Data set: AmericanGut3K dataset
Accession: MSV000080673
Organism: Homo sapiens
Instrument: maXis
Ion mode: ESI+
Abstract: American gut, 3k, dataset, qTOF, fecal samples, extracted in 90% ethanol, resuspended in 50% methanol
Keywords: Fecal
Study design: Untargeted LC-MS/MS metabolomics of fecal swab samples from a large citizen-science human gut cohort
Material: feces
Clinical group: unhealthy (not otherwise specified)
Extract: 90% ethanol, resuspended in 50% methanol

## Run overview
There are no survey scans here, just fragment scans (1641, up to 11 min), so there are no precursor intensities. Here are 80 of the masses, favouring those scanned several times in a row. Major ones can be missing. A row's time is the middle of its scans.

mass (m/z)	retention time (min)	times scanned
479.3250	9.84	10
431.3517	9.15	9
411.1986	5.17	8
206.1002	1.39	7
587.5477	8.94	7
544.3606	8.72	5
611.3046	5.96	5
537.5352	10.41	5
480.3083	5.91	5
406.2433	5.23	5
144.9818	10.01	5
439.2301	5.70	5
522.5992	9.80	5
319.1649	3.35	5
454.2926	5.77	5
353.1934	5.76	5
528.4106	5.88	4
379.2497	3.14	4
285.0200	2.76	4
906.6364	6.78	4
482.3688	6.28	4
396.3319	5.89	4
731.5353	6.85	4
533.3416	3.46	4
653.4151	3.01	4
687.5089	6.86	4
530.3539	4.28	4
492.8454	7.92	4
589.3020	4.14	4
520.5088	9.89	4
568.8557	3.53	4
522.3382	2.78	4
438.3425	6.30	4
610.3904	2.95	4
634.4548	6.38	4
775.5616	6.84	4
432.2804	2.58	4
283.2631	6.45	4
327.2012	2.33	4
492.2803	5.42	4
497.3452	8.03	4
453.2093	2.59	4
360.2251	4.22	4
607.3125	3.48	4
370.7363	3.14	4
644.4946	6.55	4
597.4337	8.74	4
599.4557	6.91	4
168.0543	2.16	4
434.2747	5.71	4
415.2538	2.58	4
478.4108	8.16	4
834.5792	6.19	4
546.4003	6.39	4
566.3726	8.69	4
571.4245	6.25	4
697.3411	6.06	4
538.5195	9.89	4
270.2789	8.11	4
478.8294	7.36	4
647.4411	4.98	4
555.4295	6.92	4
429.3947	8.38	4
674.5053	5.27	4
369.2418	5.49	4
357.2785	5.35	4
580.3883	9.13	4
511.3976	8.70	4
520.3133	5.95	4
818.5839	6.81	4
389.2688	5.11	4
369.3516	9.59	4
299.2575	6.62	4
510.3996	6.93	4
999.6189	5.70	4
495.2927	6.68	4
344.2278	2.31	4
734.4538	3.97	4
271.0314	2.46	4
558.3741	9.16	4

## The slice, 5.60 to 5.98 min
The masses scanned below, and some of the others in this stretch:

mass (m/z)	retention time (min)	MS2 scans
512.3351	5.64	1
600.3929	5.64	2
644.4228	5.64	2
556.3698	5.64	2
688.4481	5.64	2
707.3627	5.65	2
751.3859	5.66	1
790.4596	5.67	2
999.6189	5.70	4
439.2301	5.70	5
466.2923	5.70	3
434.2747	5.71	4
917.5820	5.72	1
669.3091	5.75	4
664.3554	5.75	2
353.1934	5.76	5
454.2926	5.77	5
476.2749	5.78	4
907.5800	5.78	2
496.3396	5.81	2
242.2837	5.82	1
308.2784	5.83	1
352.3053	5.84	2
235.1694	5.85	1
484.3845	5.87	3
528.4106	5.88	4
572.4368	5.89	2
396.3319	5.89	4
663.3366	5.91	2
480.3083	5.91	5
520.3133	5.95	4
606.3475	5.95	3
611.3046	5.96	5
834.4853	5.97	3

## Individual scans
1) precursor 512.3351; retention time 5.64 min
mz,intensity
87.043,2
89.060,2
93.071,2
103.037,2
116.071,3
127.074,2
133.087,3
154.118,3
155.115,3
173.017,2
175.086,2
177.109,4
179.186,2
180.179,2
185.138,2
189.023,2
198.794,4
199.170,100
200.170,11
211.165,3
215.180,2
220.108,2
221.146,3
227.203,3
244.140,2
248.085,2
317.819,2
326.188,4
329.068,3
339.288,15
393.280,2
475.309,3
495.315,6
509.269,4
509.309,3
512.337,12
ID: Ion formula probably C24H51NO8P+.
Ranked candidates for C24H47O8P [M+NH4]+: CCCC(=O)OCCCCCCCCOP(=O)(O)OCCCCCCCCOC(=O)CCC (0.08); CC(C)(C)C(=O)OCCCCCCCOP(=O)(O)OCCCCCCCOC(=O)C(C)(C)C (0.03); CCCCC(=O)OCCCCCCCOP(=O)(O)OCCCCCCCOC(=O)CCCC (0.03); 10-[10-acetyloxydecoxy(hydroxy)phosphoryl]oxydecyl acetate, CC(=O)OCCCCCCCCCCOP(=O)(O)OCCCCCCCCCCOC(C)=O (0.03); something else (0.83)
Fragment ions: 199.170 C12H23O2+; 339.288 C21H39O3+; 512.337 C24H51NO8P+ precursor

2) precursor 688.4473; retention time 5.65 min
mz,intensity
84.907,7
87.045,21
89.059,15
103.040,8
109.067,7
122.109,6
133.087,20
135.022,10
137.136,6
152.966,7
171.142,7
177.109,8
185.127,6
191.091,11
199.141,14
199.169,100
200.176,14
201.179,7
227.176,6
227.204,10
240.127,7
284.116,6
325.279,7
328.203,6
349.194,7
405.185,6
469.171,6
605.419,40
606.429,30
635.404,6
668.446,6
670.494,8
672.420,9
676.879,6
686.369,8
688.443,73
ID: Ion formula probably C32H66NO14+.
Fragment ions: 87.045 C4H7O2+; 89.059 C4H9O2+; 191.091 C8H15O5+; 199.169 C12H23O2+; 349.194 C27H25+; 688.443 C32H66NO14+ precursor

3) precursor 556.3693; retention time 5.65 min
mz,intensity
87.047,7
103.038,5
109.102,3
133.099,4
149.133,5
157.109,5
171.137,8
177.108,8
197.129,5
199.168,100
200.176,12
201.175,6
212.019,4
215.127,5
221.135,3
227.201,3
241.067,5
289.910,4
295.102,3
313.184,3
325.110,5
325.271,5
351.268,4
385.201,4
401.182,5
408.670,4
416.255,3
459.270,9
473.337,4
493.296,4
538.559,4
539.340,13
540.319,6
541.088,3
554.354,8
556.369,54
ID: Ion formula probably C26H54NO11+.
Fragment ions: 103.038 C4H7O3+; 149.133 C11H17+; 171.137 C10H19O2+; 199.168 C12H23O2+; 212.019 C8H6NO6+; 215.127 C11H19O4+; 539.340 C26H51O11+ loss of NH3; 556.369 C26H54NO11+ precursor

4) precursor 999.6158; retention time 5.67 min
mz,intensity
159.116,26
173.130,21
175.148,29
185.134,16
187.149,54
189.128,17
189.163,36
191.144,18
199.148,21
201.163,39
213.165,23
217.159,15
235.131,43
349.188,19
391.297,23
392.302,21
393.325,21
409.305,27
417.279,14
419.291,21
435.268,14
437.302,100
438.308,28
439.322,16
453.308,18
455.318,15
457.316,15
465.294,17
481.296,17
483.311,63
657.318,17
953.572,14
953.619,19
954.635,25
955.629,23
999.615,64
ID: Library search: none. Formula: undetermined. Precursor loses CO2 to 955.629, C2H6O to 953.572.

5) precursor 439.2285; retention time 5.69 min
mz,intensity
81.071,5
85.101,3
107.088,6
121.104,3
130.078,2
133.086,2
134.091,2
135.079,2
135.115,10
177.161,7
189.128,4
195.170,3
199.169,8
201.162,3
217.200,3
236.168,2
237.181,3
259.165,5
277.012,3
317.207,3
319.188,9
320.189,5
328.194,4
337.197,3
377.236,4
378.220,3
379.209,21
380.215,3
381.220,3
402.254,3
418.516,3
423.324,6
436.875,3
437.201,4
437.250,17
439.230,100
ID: Ion formula probably C21H36NaO8+. This scan alone may not settle the call.
Fragment ions: 81.071 C6H9+; 85.101 C6H13+; 130.078 C10H10+•; 135.079 C9H11O+; 189.128 C13H17O+; 195.170 C11H24NaO+; 199.169 C12H23O2+; 237.181 C13H26NaO2+; 259.165 C15H24NaO2+ loss of C6H12O6; 317.207 C18H30NaO3+ loss of C3H6O5; 337.197 C17H30NaO5+ loss of C4H6O3; 379.209 C19H32NaO6+ loss of C2H4O2; 439.230 C21H36NaO8+ precursor

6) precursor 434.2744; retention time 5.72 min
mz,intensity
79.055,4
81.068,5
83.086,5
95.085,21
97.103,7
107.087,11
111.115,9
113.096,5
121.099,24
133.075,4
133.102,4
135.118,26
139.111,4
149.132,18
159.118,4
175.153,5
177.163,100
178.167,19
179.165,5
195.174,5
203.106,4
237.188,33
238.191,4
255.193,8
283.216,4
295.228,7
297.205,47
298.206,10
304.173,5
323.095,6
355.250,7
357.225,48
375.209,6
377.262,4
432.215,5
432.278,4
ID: Ion C21H40NO8+, likely [M+NH4]+ of C21H36O8; structure open. This scan alone may not settle the call.
Ranked candidates for C21H36O8 [M+NH4]+: [7-acetyloxy-4,4-bis(3-acetyloxypropyl)heptyl] acetate, CC(=O)OCCCC(CCCOC(C)=O)(CCCOC(C)=O)CCCOC(C)=O (0.18); [(2S,3S,4R)-2,3,4-triacetyloxytridecyl] acetate, CCCCCCCCCC(OC(C)=O)C(OC(C)=O)C(COC(C)=O)OC(C)=O (0.03); something else (0.79)
Fragment ions: 79.055 C6H7+; 83.086 C6H11+; 95.085 C7H11+; 113.096 C7H13O+; 139.111 C9H15O+; 149.132 C11H17+; 177.163 C13H21+; 195.174 C13H23O+; 203.106 C13H15O2+; 297.205 C17H29O4+ loss of C4H11NO4; 304.173 C14H26NO6+ loss of C7H14O2; 357.225 C19H33O6+ loss of C2H7NO2

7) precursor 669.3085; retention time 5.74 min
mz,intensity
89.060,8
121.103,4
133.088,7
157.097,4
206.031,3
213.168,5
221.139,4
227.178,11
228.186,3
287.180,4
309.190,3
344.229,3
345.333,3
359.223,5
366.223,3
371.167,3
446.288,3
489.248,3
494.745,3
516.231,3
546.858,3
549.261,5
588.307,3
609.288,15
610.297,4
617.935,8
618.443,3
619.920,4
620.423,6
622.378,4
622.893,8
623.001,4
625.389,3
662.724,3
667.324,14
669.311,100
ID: Ion formula probably C31H50NaO14+.

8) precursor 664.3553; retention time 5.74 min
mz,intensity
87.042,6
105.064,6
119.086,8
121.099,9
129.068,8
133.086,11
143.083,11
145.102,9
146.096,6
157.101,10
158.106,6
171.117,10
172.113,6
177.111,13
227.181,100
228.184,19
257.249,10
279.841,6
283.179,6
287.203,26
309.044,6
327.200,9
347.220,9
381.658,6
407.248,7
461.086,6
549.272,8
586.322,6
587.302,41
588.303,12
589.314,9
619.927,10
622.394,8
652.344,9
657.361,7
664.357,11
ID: Ion formula probably C31H54NO14+. Another ion of the same compound would help confirm this.

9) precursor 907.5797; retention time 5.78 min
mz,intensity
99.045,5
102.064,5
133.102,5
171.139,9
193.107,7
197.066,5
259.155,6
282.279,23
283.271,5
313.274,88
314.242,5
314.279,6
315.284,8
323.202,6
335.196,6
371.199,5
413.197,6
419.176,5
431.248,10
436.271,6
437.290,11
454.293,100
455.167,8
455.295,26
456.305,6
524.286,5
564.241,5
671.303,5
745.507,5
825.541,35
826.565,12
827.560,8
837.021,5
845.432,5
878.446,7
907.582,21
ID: Ion formula probably C42H89N2O14P2+.
Fragment ions: 99.045 C5H7O2+; 193.107 C8H17O5+; 197.066 C6H13O7+; 259.155 C13H23O5+; 282.279 C18H36NO+; 313.274 C19H37O3+; 907.582 C42H89N2O14P2+ precursor

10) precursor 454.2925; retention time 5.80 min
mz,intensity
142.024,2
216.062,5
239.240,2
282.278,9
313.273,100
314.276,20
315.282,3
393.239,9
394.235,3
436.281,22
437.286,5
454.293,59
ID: lysophosphatidylethanolamine; LPE 16:0; C21H44NO7P; [M+H]+. Branching and the place of the chain on the backbone are not determined.
Fragment ions: 216.062 C5H15NO6P+; 282.278 C18H36NO+ loss of C3H9O6P; 313.273 C19H37O3+ loss of C2H8NO4P; 393.239 C19H38O6P+ loss of C2H7NO; 436.281 C21H43NO6P+ loss of H2O; 454.293 C21H45NO7P+ precursor

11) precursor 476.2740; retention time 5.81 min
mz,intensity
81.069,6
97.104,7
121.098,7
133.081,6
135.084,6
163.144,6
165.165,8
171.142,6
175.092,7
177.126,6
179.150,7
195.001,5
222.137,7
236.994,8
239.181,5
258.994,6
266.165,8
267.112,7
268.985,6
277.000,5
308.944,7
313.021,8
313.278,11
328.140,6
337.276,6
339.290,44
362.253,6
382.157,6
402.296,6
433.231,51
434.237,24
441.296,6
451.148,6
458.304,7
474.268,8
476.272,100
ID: Elutes with scan 10, and together they fit one molecule, C21H44NO7P, as [M+H]+ there and [M+Na]+ here. Tentatively the lipid LPE 16:0 (C21H44NO7P, [M+Na]+).

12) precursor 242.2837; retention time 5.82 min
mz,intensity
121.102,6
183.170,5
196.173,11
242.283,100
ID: Ion formula probably C16H36N+.

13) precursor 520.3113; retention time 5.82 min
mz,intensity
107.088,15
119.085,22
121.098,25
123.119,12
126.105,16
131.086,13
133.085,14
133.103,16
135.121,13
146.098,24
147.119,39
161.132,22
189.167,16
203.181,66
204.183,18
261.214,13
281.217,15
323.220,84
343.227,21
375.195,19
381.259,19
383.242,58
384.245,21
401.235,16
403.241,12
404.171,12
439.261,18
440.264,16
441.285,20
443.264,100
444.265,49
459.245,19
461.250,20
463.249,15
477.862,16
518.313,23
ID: The ion is C25H46NO10+. This scan alone may not settle the call.

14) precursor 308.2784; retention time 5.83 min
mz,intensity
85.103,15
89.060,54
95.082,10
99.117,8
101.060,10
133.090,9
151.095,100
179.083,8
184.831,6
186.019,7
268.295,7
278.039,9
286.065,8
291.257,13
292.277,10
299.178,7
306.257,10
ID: Ion formula probably C16H38NO4+. Another ion of the same compound would help confirm this.
Fragment ions: 99.117 C7H15+; 101.060 C5H9O2+; 151.095 C6H15O4+ loss of C10H23N

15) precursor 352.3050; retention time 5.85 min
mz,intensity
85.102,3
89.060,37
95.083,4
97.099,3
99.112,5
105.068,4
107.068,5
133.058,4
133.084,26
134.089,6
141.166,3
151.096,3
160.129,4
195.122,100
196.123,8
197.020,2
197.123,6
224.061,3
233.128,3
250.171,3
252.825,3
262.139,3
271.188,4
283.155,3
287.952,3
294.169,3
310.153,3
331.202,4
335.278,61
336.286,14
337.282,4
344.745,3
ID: Ion formula probably C18H42NO5+. This scan alone may not settle the call.
Ranked candidates for C18H38O5 [M+NH4]+: 2-[2-[2-(2-decoxyethoxy)ethoxy]ethoxy]ethanol, CCCCCCCCCCOCCOCCOCCOCCO (0.27); something else (0.73)
Fragment ions: 195.122 C8H19O5+ loss of C10H23N; 335.278 C18H39O5+ loss of NH3

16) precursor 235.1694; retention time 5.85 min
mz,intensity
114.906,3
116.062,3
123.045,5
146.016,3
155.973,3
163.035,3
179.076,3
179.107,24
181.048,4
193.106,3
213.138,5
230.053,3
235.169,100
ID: Ion C15H23O2+, likely [M+H]+ of C15H22O2; structure open.

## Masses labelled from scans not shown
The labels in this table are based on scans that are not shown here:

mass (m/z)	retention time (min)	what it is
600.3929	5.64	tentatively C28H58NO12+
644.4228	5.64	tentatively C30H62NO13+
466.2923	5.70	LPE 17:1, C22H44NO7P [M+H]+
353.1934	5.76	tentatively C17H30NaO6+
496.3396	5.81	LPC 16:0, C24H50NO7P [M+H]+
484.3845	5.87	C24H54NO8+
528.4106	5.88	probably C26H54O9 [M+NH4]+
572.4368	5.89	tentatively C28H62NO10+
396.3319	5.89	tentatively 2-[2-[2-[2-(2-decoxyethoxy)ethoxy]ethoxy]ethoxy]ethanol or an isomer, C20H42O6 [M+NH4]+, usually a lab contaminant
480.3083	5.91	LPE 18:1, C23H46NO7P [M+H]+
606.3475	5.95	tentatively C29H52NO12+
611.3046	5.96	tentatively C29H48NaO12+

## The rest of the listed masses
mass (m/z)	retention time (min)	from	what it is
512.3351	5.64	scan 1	tentatively C24H51NO8P+
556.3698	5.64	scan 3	tentatively C26H54NO11+
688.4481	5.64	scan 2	tentatively C32H66NO14+
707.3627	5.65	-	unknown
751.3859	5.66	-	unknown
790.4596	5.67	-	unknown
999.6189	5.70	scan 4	unknown
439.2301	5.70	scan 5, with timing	probably [M+Na]+ of the molecule that gives 434.2747 (C21H36O8)
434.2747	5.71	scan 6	probably C21H36O8 [M+NH4]+
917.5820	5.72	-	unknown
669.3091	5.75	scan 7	tentatively C31H50NaO14+
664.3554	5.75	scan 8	tentatively C31H54NO14+
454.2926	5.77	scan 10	LPE 16:0, C21H44NO7P [M+H]+
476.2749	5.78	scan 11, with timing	probably [M+Na]+ of the molecule that gives 454.2926 (LPE 16:0)
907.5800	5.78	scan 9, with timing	probably [2M+H]+ of the molecule that gives 454.2926 (LPE 16:0)
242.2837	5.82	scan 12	tentatively C16H36N+
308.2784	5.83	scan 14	tentatively C16H38NO4+
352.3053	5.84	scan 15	tentatively C18H42NO5+
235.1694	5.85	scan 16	probably C15H22O2 [M+H]+
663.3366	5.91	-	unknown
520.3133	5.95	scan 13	probably C25H46NO10+
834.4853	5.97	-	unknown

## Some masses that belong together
- At 5.71 min, 2 masses probably come from one molecule, C21H36O8: 434.2747 [M+NH4]+ and 439.2301 [M+Na]+.
- At 5.77 min, 3 masses probably come from one molecule, LPE 16:0 (C21H44NO7P): 454.2926 [M+H]+, 476.2749 [M+Na]+ and 907.5800 [2M+H]+.